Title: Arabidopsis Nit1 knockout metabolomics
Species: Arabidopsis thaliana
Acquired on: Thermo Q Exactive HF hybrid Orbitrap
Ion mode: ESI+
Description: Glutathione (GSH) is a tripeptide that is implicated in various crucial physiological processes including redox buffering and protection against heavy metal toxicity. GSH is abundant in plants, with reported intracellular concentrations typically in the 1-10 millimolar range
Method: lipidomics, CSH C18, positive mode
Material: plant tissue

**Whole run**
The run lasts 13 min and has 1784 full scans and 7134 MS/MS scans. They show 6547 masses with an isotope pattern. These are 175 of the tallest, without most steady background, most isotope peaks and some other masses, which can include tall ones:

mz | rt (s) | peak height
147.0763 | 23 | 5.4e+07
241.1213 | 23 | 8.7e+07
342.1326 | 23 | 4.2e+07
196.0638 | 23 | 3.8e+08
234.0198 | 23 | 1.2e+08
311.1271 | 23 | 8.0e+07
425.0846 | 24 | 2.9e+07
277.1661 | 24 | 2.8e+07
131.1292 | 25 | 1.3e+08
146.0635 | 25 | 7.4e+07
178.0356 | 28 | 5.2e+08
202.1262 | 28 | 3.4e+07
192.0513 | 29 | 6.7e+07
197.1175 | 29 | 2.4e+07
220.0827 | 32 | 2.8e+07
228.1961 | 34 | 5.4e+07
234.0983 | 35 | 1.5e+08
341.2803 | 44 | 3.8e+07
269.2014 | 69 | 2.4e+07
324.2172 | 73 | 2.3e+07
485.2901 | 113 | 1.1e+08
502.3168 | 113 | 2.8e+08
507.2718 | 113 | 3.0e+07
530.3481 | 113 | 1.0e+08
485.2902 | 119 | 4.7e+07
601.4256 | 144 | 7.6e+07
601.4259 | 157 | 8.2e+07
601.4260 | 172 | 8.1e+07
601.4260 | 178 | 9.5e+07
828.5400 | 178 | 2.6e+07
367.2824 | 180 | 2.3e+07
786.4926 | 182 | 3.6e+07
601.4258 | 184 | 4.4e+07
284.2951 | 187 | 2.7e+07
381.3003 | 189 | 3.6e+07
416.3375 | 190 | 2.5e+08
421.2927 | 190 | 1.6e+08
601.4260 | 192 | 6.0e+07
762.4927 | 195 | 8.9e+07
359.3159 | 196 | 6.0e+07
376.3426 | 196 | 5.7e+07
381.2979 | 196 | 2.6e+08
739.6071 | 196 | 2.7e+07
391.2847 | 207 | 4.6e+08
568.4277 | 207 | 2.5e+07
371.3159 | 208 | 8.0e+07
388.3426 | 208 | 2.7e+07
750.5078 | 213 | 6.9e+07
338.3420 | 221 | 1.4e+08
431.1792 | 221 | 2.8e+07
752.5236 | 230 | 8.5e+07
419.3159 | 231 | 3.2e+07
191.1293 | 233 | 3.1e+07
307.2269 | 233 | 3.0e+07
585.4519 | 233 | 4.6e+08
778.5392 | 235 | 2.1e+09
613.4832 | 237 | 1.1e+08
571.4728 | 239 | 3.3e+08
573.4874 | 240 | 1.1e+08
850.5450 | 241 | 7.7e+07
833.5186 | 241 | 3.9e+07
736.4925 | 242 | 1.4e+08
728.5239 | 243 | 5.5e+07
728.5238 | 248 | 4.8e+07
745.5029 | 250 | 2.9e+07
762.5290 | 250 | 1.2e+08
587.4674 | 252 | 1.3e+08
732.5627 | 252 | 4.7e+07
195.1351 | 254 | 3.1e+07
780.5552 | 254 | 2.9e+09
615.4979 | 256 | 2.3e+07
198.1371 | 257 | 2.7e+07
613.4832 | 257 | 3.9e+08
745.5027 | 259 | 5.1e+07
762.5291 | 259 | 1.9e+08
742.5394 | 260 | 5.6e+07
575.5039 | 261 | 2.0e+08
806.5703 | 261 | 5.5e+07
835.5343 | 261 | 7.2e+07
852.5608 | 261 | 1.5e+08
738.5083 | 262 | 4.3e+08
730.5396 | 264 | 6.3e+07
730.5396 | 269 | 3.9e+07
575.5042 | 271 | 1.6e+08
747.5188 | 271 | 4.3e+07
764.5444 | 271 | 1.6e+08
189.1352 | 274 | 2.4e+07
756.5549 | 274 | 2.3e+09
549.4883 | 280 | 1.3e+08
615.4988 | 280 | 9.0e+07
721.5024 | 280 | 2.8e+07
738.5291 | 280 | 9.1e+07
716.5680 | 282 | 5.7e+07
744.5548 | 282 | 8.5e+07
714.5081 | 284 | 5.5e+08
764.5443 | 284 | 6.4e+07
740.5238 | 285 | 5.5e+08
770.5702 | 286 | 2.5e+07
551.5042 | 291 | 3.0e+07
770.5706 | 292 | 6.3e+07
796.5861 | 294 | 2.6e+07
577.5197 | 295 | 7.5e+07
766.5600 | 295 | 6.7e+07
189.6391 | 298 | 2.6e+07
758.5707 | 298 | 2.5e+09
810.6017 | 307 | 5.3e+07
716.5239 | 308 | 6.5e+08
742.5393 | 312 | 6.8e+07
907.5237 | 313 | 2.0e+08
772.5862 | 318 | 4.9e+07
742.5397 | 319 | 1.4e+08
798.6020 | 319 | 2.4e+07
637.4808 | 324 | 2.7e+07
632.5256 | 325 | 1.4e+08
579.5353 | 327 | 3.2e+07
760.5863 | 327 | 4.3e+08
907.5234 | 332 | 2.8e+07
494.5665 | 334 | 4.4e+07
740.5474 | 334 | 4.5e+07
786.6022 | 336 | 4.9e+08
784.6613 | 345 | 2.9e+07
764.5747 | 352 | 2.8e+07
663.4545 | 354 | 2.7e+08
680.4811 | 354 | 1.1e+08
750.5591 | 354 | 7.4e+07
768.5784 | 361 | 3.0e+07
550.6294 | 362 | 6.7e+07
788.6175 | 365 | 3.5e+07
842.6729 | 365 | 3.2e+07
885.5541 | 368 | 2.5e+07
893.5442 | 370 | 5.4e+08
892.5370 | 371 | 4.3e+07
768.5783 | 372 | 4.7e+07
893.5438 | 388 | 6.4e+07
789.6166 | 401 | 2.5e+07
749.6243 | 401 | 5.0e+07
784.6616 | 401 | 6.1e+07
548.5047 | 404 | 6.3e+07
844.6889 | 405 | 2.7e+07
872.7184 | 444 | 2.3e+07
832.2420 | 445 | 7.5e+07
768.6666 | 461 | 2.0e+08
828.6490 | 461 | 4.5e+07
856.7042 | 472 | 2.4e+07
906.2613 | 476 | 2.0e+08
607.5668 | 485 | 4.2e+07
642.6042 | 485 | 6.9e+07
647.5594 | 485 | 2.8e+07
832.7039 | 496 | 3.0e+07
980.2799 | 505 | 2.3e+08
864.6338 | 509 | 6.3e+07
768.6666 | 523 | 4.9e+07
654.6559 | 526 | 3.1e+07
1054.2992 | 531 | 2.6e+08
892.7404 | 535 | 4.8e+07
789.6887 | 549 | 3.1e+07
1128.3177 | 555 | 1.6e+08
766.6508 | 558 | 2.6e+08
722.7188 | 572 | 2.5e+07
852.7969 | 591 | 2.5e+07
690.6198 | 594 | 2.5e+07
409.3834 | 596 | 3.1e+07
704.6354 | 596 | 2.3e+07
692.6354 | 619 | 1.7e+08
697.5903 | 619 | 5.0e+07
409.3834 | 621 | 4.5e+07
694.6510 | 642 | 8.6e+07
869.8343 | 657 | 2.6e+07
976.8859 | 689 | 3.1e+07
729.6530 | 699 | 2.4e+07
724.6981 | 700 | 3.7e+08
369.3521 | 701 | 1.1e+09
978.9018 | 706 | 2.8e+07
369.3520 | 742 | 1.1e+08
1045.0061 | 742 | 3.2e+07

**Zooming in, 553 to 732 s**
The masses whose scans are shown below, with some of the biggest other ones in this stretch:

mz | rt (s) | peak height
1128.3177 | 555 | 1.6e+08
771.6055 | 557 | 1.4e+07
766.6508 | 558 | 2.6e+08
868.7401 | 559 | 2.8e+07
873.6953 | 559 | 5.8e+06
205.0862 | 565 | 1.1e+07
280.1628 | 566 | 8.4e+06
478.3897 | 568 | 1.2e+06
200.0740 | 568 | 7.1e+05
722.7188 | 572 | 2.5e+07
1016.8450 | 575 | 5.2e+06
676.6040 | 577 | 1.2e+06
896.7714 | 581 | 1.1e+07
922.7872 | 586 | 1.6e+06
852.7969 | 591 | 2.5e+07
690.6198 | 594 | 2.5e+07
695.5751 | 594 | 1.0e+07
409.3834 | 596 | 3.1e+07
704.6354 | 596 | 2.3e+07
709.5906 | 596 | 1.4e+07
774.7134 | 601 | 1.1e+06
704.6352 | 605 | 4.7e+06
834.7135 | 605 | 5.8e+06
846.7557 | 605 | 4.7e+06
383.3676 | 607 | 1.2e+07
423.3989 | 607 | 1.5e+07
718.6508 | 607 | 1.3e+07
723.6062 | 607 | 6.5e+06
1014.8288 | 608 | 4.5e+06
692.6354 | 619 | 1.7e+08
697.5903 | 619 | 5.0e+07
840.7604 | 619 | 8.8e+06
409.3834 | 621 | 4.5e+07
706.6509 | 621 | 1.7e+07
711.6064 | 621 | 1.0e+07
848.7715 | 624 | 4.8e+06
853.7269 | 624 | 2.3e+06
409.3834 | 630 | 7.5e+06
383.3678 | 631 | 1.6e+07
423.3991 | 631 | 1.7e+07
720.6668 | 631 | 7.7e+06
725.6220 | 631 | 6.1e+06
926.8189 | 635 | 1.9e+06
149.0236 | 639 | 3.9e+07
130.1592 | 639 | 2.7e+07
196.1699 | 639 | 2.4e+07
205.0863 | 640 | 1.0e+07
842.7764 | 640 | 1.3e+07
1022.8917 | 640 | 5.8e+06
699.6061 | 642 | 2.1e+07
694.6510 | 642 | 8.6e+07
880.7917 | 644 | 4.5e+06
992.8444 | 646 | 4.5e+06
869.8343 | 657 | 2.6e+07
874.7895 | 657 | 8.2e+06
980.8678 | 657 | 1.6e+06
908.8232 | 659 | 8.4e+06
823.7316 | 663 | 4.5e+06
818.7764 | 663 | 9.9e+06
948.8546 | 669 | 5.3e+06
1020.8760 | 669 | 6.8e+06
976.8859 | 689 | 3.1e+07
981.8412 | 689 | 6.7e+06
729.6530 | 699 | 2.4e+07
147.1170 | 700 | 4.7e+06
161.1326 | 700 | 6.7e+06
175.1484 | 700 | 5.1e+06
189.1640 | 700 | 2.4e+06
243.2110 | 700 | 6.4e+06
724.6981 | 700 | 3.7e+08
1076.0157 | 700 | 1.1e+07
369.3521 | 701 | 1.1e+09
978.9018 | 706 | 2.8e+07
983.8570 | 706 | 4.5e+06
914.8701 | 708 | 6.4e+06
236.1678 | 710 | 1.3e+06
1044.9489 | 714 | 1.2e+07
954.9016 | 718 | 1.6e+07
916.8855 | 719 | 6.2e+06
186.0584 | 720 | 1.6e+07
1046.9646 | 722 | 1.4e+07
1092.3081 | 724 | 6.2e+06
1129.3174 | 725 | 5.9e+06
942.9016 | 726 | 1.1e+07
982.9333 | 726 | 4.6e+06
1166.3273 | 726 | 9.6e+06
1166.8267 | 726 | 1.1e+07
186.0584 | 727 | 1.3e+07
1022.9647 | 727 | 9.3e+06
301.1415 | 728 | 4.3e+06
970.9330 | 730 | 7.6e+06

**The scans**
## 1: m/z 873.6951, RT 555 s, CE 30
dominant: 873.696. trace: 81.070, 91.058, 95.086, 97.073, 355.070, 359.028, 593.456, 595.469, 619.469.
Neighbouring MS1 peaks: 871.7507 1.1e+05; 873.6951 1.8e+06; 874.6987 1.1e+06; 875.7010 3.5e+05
Ion formula probably C55H94NaO6+.
Assigned peaks:
  81.070 C6H9+
  95.086 C7H11+
  595.469 C37H64NaO4+
  619.469 C39H64NaO4+
  873.696 precursor

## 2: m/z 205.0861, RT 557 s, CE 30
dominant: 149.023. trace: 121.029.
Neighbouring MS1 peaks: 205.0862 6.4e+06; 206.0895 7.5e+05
Ion formula C12H13O3+; adduct and structure open. (p = 1.00).
Chance of each structure for C12H14O4 [M+H-H2O]+:
  Monobutyl phthalate, CCCCOC(=O)c1ccccc1C(=O)O, p=0.10
  something else, p=0.90
Assigned peaks:
  149.023 C8H5O3+

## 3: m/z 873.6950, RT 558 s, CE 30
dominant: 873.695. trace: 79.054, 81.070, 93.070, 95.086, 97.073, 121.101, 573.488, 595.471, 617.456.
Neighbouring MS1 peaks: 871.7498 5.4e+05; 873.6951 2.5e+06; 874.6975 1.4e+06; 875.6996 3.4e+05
Likely formula C55H94O6 ([M+Na]+, ion C55H94NaO6+). (p = 0.97). Likely class: Glycerolipids.
Assigned peaks:
  79.054 C6H7+
  81.070 C6H9+
  93.070 C7H9+
  95.086 C7H11+
  121.101 C9H13+
  573.488 C37H65O4+
  595.471 C37H64NaO4+
  617.456 C39H62NaO4+
  873.695 precursor

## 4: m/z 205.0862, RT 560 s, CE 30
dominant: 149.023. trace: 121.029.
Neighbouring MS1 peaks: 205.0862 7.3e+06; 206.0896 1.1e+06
Ion formula C12H13O3+; adduct and structure open. (p = 1.00).
Chance of each structure:
  Monobutyl phthalate, CCCCOC(=O)c1ccccc1C(=O)O as [M+H-H2O]+, p=0.10
  4-acetyl-2-prop-2-enoxybenzaldehyde, C=CCOc1cc(C(C)=O)ccc1C=O as [M+H]+, p=0.03
  something else, p=0.87
Assigned peaks:
  149.023 C8H5O3+

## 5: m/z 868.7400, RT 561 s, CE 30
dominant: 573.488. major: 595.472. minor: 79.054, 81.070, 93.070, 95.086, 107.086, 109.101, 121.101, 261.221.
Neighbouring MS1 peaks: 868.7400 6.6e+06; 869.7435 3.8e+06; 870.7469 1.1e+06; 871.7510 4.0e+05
Elutes with scan 3, and together they fit one molecule, C55H94O6, as [M+Na]+ there and [M+NH4]+ here. Lipid: TG 52:6 (C55H94O6, [M+NH4]+).
Assigned peaks:
  79.054 C6H7+
  81.070 C6H9+
  93.070 C7H9+
  95.086 C7H11+
  107.086 C8H11+
  109.101 C8H13+
  121.101 C9H13+
  261.221 C18H29O+
  573.488 C37H65O4+
  595.472 C39H63O4+

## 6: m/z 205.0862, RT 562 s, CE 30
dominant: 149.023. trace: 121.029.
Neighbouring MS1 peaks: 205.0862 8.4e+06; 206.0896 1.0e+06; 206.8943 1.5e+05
Ion formula C12H13O3+; adduct and structure open. (p = 0.97).
Assigned peaks:
  149.023 C8H5O3+

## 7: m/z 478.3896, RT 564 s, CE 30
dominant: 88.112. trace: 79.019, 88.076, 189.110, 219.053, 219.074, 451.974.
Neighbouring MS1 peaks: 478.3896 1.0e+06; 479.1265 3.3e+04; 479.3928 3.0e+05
Ion formula probably C29H52NO4+. (p = 0.86). Likely class: Steroids and steroid derivatives.
Assigned peaks:
  88.112 C5H14N+

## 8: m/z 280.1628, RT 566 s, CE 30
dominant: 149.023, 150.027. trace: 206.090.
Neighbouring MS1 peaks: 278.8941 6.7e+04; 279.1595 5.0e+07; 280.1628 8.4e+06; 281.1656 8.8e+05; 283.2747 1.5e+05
[M+H]+ of C16H22O4; a weak lead is Dibutyl phthalate, CCCCOC(=O)c1ccccc1C(=O)OCCCC or something close to it. (p = 0.57) Likely class: Benzene and substituted derivatives. The selected precursor is its M+1 isotope peak.

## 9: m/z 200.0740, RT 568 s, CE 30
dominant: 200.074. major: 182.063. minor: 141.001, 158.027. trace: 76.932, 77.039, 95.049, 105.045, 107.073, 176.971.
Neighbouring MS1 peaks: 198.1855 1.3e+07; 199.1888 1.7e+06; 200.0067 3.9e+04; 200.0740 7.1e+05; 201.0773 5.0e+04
Ion formula probably C9H14NO2S+. (p = 0.60).
Assigned peaks:
  95.049 C6H7O+
  107.073 C7H9N+•
  141.001 C6H5O2S+
  158.027 C6H8NO2S+
  182.063 C9H12NOS+
  200.074 precursor

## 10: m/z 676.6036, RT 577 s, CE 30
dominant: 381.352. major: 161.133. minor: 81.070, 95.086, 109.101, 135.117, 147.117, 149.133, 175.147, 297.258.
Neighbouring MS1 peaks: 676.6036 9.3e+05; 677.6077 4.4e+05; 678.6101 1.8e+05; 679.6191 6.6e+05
Likely formula C46H74O2 ([M+NH4]+, ion C46H78NO2+). (p = 0.98). Likely class: Steroids and steroid derivatives.
Chance of each structure for C46H74O2 [M+NH4]+:
  C=C(CCC(C)C1CCC2C3=CCC4CC(OC(=O)CCCCCCCC=CCC=CCC=CCC)CCC4(C)C3CCC21C)C(C)C (in silico), p=0.13
  something else, p=0.87
Assigned peaks:
  81.070 C6H9+
  95.086 C7H11+
  109.101 C8H13+
  135.117 C10H15+
  147.117 C11H15+
  149.133 C11H17+
  161.133 C12H17+
  297.258 C22H33+
  381.352 C28H45+

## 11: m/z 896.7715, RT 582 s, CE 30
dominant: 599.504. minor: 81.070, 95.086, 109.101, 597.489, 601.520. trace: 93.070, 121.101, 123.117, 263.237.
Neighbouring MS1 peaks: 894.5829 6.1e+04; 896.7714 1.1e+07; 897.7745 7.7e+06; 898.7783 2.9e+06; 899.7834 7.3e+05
Level 3: TG 54:6 | C57H98O6 | [M+NH4]+.
Assigned peaks:
  81.070 C6H9+
  93.070 C7H9+
  95.086 C7H11+
  109.101 C8H13+
  121.101 C9H13+
  123.117 C9H15+
  263.237 C18H31O+
  597.489 C39H65O4+
  599.504 C39H67O4+
  601.520 C39H69O4+

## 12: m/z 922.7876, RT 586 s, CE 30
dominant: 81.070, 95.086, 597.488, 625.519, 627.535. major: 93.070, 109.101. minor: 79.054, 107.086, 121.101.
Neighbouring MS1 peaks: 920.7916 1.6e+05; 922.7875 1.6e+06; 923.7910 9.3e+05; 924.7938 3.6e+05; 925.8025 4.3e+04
Lipid: TG 56:7 (C59H100O6, [M+NH4]+).
Assigned peaks:
  79.054 C6H7+
  81.070 C6H9+
  93.070 C7H9+
  95.086 C7H11+
  107.086 C8H11+
  109.101 C8H13+
  121.101 C9H13+
  597.488 C39H65O4+
  625.519 C41H69O4+
  627.535 C41H71O4+

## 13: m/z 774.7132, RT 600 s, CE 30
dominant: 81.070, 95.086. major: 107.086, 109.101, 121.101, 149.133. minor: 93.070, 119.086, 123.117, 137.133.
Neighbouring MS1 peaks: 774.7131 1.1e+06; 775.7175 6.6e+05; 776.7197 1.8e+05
Likely formula C53H88O2 ([M+NH4]+, ion C53H92NO2+). (p = 0.92).
Assigned peaks:
  81.070 C6H9+
  93.070 C7H9+
  95.086 C7H11+
  107.086 C8H11+
  109.101 C8H13+
  119.086 C9H11+
  121.101 C9H13+
  123.117 C9H15+
  137.133 C10H17+
  149.133 C11H17+

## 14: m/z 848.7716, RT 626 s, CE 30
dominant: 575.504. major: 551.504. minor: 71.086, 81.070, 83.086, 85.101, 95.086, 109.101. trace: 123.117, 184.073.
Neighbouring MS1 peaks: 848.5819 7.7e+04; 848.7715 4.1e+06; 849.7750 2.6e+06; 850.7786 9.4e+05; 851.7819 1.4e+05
triacylglycerol; TG 50:2; C53H98O6; [M+NH4]+.
Assigned peaks:
  71.086 C5H11+
  81.070 C6H9+
  83.086 C6H11+
  85.101 C6H13+
  95.086 C7H11+
  109.101 C8H13+
  123.117 C9H15+
  551.504 C35H67O4+
  575.504 C37H67O4+

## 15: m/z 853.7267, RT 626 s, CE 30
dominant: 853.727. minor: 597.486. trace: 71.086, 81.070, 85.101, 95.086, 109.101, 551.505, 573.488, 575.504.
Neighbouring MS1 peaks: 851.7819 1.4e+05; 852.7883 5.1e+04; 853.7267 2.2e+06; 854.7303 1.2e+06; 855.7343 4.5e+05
Appears at about the same time as scan 14, and the two masses fit one molecule, C53H98O6, as [M+NH4]+ there and [M+Na]+ here. That would make the ion C53H98NaO6+.
Assigned peaks:
  71.086 C5H11+
  81.070 C6H9+
  85.101 C6H13+
  95.086 C7H11+
  109.101 C8H13+
  551.505 C35H67O4+
  575.504 C37H67O4+
  597.486 C37H66NaO4+
  853.727 precursor

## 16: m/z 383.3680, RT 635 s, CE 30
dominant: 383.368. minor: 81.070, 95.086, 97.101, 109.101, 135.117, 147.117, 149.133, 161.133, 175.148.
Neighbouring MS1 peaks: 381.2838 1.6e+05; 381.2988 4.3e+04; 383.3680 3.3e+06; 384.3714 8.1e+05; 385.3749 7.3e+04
Ion formula C28H47+; adduct and structure open. (p = 1.00). Likely class: Steroids and steroid derivatives.
Assigned peaks:
  81.070 C6H9+
  95.086 C7H11+
  97.101 C7H13+
  109.101 C8H13+
  135.117 C10H15+
  147.117 C11H15+
  149.133 C11H17+
  161.133 C12H17+
  175.148 C13H19+
  383.368 precursor

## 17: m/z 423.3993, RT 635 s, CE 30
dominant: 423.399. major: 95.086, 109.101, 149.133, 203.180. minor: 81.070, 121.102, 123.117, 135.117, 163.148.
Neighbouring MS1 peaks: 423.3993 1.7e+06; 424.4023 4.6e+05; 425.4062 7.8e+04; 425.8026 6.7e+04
Ion formula probably C31H51+. (p = 0.81).
Assigned peaks:
  81.070 C6H9+
  95.086 C7H11+
  109.101 C8H13+
  121.102 C9H13+
  123.117 C9H15+
  135.117 C10H15+
  149.133 C11H17+
  163.148 C12H19+
  203.180 C15H23+
  423.399 precursor

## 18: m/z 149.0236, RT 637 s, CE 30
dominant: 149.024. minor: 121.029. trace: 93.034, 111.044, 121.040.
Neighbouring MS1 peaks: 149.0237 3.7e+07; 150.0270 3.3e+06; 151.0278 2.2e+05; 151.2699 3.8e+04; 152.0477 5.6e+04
Ion formula C8H5O3+; adduct and structure open. (p = 1.00).
Assigned peaks:
  93.034 C6H5O+
  121.029 C7H5O2+
  149.024 precursor

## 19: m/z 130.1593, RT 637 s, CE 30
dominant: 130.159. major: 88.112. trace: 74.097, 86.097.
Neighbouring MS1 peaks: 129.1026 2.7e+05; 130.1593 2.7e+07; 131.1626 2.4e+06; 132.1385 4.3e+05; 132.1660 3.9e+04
Ion formula C8H20N+; adduct and structure open. (p = 1.00). Likely class: Organonitrogen compounds.
Assigned peaks:
  74.097 C4H12N+
  88.112 C5H14N+
  130.159 precursor

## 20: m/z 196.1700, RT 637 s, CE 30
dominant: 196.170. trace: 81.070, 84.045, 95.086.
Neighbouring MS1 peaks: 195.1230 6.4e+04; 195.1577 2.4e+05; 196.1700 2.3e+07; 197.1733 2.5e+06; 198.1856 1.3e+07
Ion formula C12H22NO+; adduct and structure open. (p = 1.00).
Assigned peaks:
  81.070 C6H9+
  84.045 C4H6NO+
  95.086 C7H11+
  196.170 precursor

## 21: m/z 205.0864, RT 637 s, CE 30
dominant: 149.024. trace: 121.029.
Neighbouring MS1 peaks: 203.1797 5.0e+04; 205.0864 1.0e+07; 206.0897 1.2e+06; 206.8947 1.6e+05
Ion formula C12H13O3+; adduct and structure open. (p = 0.96).
Assigned peaks:
  149.024 C8H5O3+

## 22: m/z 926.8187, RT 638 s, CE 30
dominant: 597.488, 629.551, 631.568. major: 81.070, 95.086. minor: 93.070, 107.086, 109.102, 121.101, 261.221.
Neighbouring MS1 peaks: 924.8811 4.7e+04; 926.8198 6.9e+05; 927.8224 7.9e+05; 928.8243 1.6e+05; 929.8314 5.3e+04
Level 3: TG 56:5 | C59H104O6 | [M+NH4]+.
Assigned peaks:
  81.070 C6H9+
  93.070 C7H9+
  95.086 C7H11+
  107.086 C8H11+
  109.102 C8H13+
  121.101 C9H13+
  261.221 C18H29O+
  597.488 C39H65O4+
  629.551 C41H73O4+
  631.568 C41H75O4+

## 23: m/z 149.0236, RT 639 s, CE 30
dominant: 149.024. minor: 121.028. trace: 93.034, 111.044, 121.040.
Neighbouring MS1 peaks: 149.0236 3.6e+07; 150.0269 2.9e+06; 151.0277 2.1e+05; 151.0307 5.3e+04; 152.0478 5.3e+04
Ion formula C8H5O3+; adduct and structure open. (p = 1.00).
Assigned peaks:
  93.034 C6H5O+
  121.028 C7H5O2+
  149.024 precursor

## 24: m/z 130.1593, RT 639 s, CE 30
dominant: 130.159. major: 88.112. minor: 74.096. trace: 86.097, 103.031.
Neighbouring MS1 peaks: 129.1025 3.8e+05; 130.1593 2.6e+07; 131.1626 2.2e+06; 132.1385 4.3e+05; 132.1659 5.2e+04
Ion formula C8H20N+; adduct and structure open. (p = 1.00). Likely class: Organonitrogen compounds.
Assigned peaks:
  74.096 C4H12N+
  88.112 C5H14N+
  130.159 precursor

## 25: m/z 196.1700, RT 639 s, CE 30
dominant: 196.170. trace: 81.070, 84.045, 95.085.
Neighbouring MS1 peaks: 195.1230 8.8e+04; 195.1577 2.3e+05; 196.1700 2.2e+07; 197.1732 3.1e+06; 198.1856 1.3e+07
Ion formula C12H22NO+; adduct and structure open. (p = 1.00).
Assigned peaks:
  81.070 C6H9+
  84.045 C4H6NO+
  95.085 C7H11+
  196.170 precursor

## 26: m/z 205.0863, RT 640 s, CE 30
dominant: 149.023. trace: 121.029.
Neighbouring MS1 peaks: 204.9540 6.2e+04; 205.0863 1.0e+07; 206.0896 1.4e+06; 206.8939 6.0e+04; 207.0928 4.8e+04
Ion formula C12H13O3+; adduct and structure open. (p = 0.97).
Assigned peaks:
  149.023 C8H5O3+

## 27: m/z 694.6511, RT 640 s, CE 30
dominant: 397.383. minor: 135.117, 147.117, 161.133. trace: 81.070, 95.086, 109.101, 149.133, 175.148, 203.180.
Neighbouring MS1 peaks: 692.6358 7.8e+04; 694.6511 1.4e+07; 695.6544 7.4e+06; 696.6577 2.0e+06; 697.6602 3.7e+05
[M+NH4]+ of C47H80O2: SE 29:1/18:2, CCCCCC=CCC=CCCCCCCCC(=O)OC1CCC2(C)C(=CCC3C2CCC2(C)C(C(C)CCC(CC)C(C)C)CCC32)C1, or an isomer much like it. (p = 0.91).
Chance of each structure for C47H80O2 [M+NH4]+:
  SE 29:1/18:2, CCCCCC=CCC=CCCCCCCCC(=O)OC1CCC2(C)C(=CCC3C2CCC2(C)C(C(C)CCC(CC)C(C)C)CCC32)C1, p=0.49
  something else, p=0.51
Assigned peaks:
  81.070 C6H9+
  95.086 C7H11+
  109.101 C8H13+
  135.117 C10H15+
  147.117 C11H15+
  149.133 C11H17+
  161.133 C12H17+
  175.148 C13H19+
  203.180 C15H23+
  397.383 C29H49+

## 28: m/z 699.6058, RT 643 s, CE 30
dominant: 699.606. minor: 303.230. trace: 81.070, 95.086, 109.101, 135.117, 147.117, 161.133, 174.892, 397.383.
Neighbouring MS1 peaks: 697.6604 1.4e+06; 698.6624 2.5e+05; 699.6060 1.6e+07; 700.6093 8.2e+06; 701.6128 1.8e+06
Elutes with scan 27, and together they fit one molecule, C47H80O2, as [M+NH4]+ there and [M+Na]+ here. [M+Na]+ of C47H80O2; probably SE 29:1/18:2, CCCCCC=CCC=CCCCCCCCC(=O)OC1CCC2(C)C(=CCC3C2CCC2(C)C(C(C)CCC(CC)C(C)C)CCC32)C1 or a near isomer. (p = 0.80). Likely class: Steroids and steroid derivatives.
Assigned peaks:
  81.070 C6H9+
  95.086 C7H11+
  109.101 C8H13+
  135.117 C10H15+
  147.117 C11H15+
  161.133 C12H17+
  303.230 C18H32NaO2+
  397.383 C29H49+
  699.606 precursor

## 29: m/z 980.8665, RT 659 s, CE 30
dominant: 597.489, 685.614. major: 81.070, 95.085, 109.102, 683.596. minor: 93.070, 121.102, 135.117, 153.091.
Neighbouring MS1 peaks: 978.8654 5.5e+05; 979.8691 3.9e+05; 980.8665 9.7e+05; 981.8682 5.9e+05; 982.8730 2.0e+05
Lipid: TG 60:6 (C63H110O6, [M+NH4]+). Only the total of carbons and double bonds is known.
Assigned peaks:
  81.070 C6H9+
  93.070 C7H9+
  95.085 C7H11+
  109.102 C8H13+
  121.102 C9H13+
  135.117 C10H15+
  153.091 C9H13O2+
  597.489 C39H65O4+
  683.596 C45H79O4+
  685.614 C45H81O4+

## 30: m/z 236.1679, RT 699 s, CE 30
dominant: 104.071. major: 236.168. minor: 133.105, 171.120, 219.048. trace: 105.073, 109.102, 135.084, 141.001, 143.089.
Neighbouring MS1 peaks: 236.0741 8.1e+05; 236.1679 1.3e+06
Formula candidates: C11H26NO2S+, score 0.57. Under C11H26NO2S+: peaks explained: 171.120 C10H19S+, 135.084 C6H15OS+, 133.105 C7H17S+, 104.071 C4H10NO2+. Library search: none.

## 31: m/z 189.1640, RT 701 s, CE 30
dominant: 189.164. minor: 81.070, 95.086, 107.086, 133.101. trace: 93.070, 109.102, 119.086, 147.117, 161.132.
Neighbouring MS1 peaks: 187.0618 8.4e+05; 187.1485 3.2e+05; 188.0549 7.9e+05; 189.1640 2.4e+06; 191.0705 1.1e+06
Ion formula C14H21+; adduct and structure open. (p = 1.00).
Assigned peaks:
  81.070 C6H9+
  93.070 C7H9+
  95.086 C7H11+
  107.086 C8H11+
  109.102 C8H13+
  119.086 C9H11+
  133.101 C10H13+
  147.117 C11H15+
  161.132 C12H17+
  189.164 precursor

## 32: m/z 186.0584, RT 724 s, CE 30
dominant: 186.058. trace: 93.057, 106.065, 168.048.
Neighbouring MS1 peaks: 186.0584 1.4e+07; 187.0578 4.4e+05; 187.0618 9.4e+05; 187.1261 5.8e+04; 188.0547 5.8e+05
Ion formula probably C8H12NO2S+. This spectrum alone may not be enough to confirm it. (p = 0.80).
Assigned peaks:
  93.057 C6H7N+•
  106.065 C7H8N+
  168.048 C8H10NOS+
  186.058 precursor

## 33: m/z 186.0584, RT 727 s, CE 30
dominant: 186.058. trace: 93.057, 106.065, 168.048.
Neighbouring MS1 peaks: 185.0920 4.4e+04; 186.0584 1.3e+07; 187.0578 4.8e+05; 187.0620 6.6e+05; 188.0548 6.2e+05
Ion formula probably C8H12NO2S+. This spectrum alone may not be enough to confirm it. (p = 0.81).
Assigned peaks:
  93.057 C6H7N+•
  106.065 C7H8N+
  168.048 C8H10NOS+
  186.058 precursor

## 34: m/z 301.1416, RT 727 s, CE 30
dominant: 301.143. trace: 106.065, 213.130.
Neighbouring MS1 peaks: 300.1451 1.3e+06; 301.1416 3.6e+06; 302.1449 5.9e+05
Ion formula C16H22NaO4+; adduct and structure open. This ion alone may not settle the call.

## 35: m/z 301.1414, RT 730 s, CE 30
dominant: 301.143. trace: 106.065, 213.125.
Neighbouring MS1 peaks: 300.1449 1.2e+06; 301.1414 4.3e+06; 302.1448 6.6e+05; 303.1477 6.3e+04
[M+Na]+ of C16H22O4; a weak lead is Dibutyl phthalate, CCCCOC(=O)c1ccccc1C(=O)OCCCC or something close to it. (p = 0.57). Likely class: Benzene and substituted derivatives. This ion alone may not settle the call.
Assigned peaks:
  213.125 C13H18NaO+
  301.143 precursor

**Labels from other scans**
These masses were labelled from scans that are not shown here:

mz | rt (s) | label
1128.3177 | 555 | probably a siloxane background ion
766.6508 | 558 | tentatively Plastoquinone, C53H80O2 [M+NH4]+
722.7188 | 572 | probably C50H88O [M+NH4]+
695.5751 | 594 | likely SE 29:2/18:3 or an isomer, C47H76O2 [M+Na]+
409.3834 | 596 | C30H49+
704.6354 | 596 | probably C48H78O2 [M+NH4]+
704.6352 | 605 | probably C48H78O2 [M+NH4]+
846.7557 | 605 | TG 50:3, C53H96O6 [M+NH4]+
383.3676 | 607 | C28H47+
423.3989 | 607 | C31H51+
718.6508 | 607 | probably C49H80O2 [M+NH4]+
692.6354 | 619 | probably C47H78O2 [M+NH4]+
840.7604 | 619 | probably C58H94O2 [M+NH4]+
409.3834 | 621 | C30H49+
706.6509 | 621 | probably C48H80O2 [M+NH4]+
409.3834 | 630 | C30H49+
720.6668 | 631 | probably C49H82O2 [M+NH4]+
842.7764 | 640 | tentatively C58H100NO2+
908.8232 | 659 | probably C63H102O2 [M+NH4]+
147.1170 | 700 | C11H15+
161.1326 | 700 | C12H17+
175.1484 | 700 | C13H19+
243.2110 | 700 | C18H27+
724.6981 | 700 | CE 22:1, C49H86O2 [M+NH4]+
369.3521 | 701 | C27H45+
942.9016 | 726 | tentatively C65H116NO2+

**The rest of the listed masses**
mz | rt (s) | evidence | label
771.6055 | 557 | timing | probably [M+Na]+ of the molecule that gives 766.6508 (tentatively Plastoquinone)
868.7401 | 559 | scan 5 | TG 52:6, C55H94O6 [M+NH4]+
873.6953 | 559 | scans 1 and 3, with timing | probably [M+Na]+ of the molecule that gives 868.7401 (TG 52:6)
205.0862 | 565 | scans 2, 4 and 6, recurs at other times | C12H13O3+ (perhaps background, or a peak's tail)
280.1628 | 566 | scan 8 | perhaps an isotope peak of C16H23O4+
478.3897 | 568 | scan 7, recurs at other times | tentatively C29H52NO4+ (perhaps background, or a peak's tail)
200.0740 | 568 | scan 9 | tentatively C9H14NO2S+
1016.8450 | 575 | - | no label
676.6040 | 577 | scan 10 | probably C46H74O2 [M+NH4]+
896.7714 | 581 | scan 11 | TG 54:6, C57H98O6 [M+NH4]+
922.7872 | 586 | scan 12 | TG 56:7, C59H100O6 [M+NH4]+
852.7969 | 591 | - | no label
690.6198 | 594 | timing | probably [M+NH4]+ of the molecule that gives 695.5751 (likely SE 29:2/18:3 or an isomer)
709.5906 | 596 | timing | probably [M+Na]+ of the molecule that gives 704.6354 (C48H78O2)
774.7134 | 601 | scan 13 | probably C53H88O2 [M+NH4]+
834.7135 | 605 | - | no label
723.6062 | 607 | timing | probably [M+Na]+ of the molecule that gives 718.6508 (C49H80O2)
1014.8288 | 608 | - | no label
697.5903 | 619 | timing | probably [M+Na]+ of the molecule that gives 692.6354 (C47H78O2)
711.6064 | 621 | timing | probably [M+Na]+ of the molecule that gives 706.6509 (C48H80O2)
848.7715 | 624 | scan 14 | TG 50:2, C53H98O6 [M+NH4]+
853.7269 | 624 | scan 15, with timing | probably [M+Na]+ of the molecule that gives 848.7715 (TG 50:2)
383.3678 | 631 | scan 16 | C28H47+
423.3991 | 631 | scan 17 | tentatively C31H51+
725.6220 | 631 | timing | probably [M+Na]+ of the molecule that gives 720.6668 (C49H82O2)
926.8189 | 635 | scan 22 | TG 56:5, C59H104O6 [M+NH4]+
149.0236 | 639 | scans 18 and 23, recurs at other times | C8H5O3+ (perhaps background, or a peak's tail)
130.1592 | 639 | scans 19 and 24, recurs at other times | C8H20N+ (perhaps background, or a peak's tail)
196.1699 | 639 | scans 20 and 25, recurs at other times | C12H22NO+ (perhaps background, or a peak's tail)
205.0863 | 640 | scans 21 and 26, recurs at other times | C12H13O3+ (perhaps background, or a peak's tail)
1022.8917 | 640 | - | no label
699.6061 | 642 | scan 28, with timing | probably [M+Na]+ of the molecule that gives 694.6510 (SE 29:1/18:2 or an isomer)
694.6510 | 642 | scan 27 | SE 29:1/18:2 or an isomer, C47H80O2 [M+NH4]+
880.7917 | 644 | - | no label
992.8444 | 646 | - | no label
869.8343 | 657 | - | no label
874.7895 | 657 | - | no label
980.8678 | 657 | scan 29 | TG 60:6, C63H110O6 [M+NH4]+
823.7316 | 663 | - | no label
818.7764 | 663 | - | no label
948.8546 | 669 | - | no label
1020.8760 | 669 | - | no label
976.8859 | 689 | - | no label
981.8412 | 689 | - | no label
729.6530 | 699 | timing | probably [M+Na]+ of the molecule that gives 724.6981 (CE 22:1)
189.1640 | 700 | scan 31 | C14H21+
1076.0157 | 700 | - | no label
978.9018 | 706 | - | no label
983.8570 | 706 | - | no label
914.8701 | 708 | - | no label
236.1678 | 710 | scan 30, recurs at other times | no label (perhaps background, or a peak's tail)
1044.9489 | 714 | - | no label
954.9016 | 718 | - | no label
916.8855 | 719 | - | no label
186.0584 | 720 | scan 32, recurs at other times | tentatively C8H12NO2S+ (perhaps background, or a peak's tail)
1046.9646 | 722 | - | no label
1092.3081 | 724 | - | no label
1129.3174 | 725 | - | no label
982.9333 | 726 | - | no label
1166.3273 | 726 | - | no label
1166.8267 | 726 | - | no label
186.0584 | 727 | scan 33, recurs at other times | tentatively C8H12NO2S+ (perhaps background, or a peak's tail)
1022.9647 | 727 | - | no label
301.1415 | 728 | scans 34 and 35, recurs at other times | tentatively Dibutyl phthalate or an isomer, C16H22O4 [M+Na]+, usually a lab contaminant (perhaps background, or a peak's tail)
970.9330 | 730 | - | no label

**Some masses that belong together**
- At 558 s, 2 masses probably come from one molecule, tentatively Plastoquinone (C53H80O2): 766.6508 [M+NH4]+ and 771.6055 [M+Na]+.
- At 559 s, 2 masses probably come from one molecule, TG 52:6 (C55H94O6): 868.7401 [M+NH4]+ and 873.6953 [M+Na]+.
- At 594 s, 2 masses probably come from one molecule, likely SE 29:2/18:3 or an isomer (C47H76O2): 695.5751 [M+Na]+ and 690.6198 [M+NH4]+.
- At 596 s, 2 masses probably come from one molecule, C48H78O2: 704.6354 [M+NH4]+ and 709.5906 [M+Na]+.
- At 607 s, 2 masses probably come from one molecule, C49H80O2: 718.6508 [M+NH4]+ and 723.6062 [M+Na]+.
- At 619 s, 2 masses probably come from one molecule, C47H78O2: 692.6354 [M+NH4]+ and 697.5903 [M+Na]+.
- At 621 s, 2 masses probably come from one molecule, C48H80O2: 706.6509 [M+NH4]+ and 711.6064 [M+Na]+.
- At 624 s, 2 masses probably come from one molecule, TG 50:2 (C53H98O6): 848.7715 [M+NH4]+ and 853.7269 [M+Na]+.
- At 631 s, 2 masses probably come from one molecule, C49H82O2: 720.6668 [M+NH4]+ and 725.6220 [M+Na]+.
- At 642 s, 2 masses probably come from one molecule, SE 29:1/18:2 or an isomer (C47H80O2): 694.6510 [M+NH4]+ and 699.6061 [M+Na]+.
- At 700 s, 2 masses probably come from one molecule, CE 22:1 (C49H86O2): 724.6981 [M+NH4]+ and 729.6530 [M+Na]+.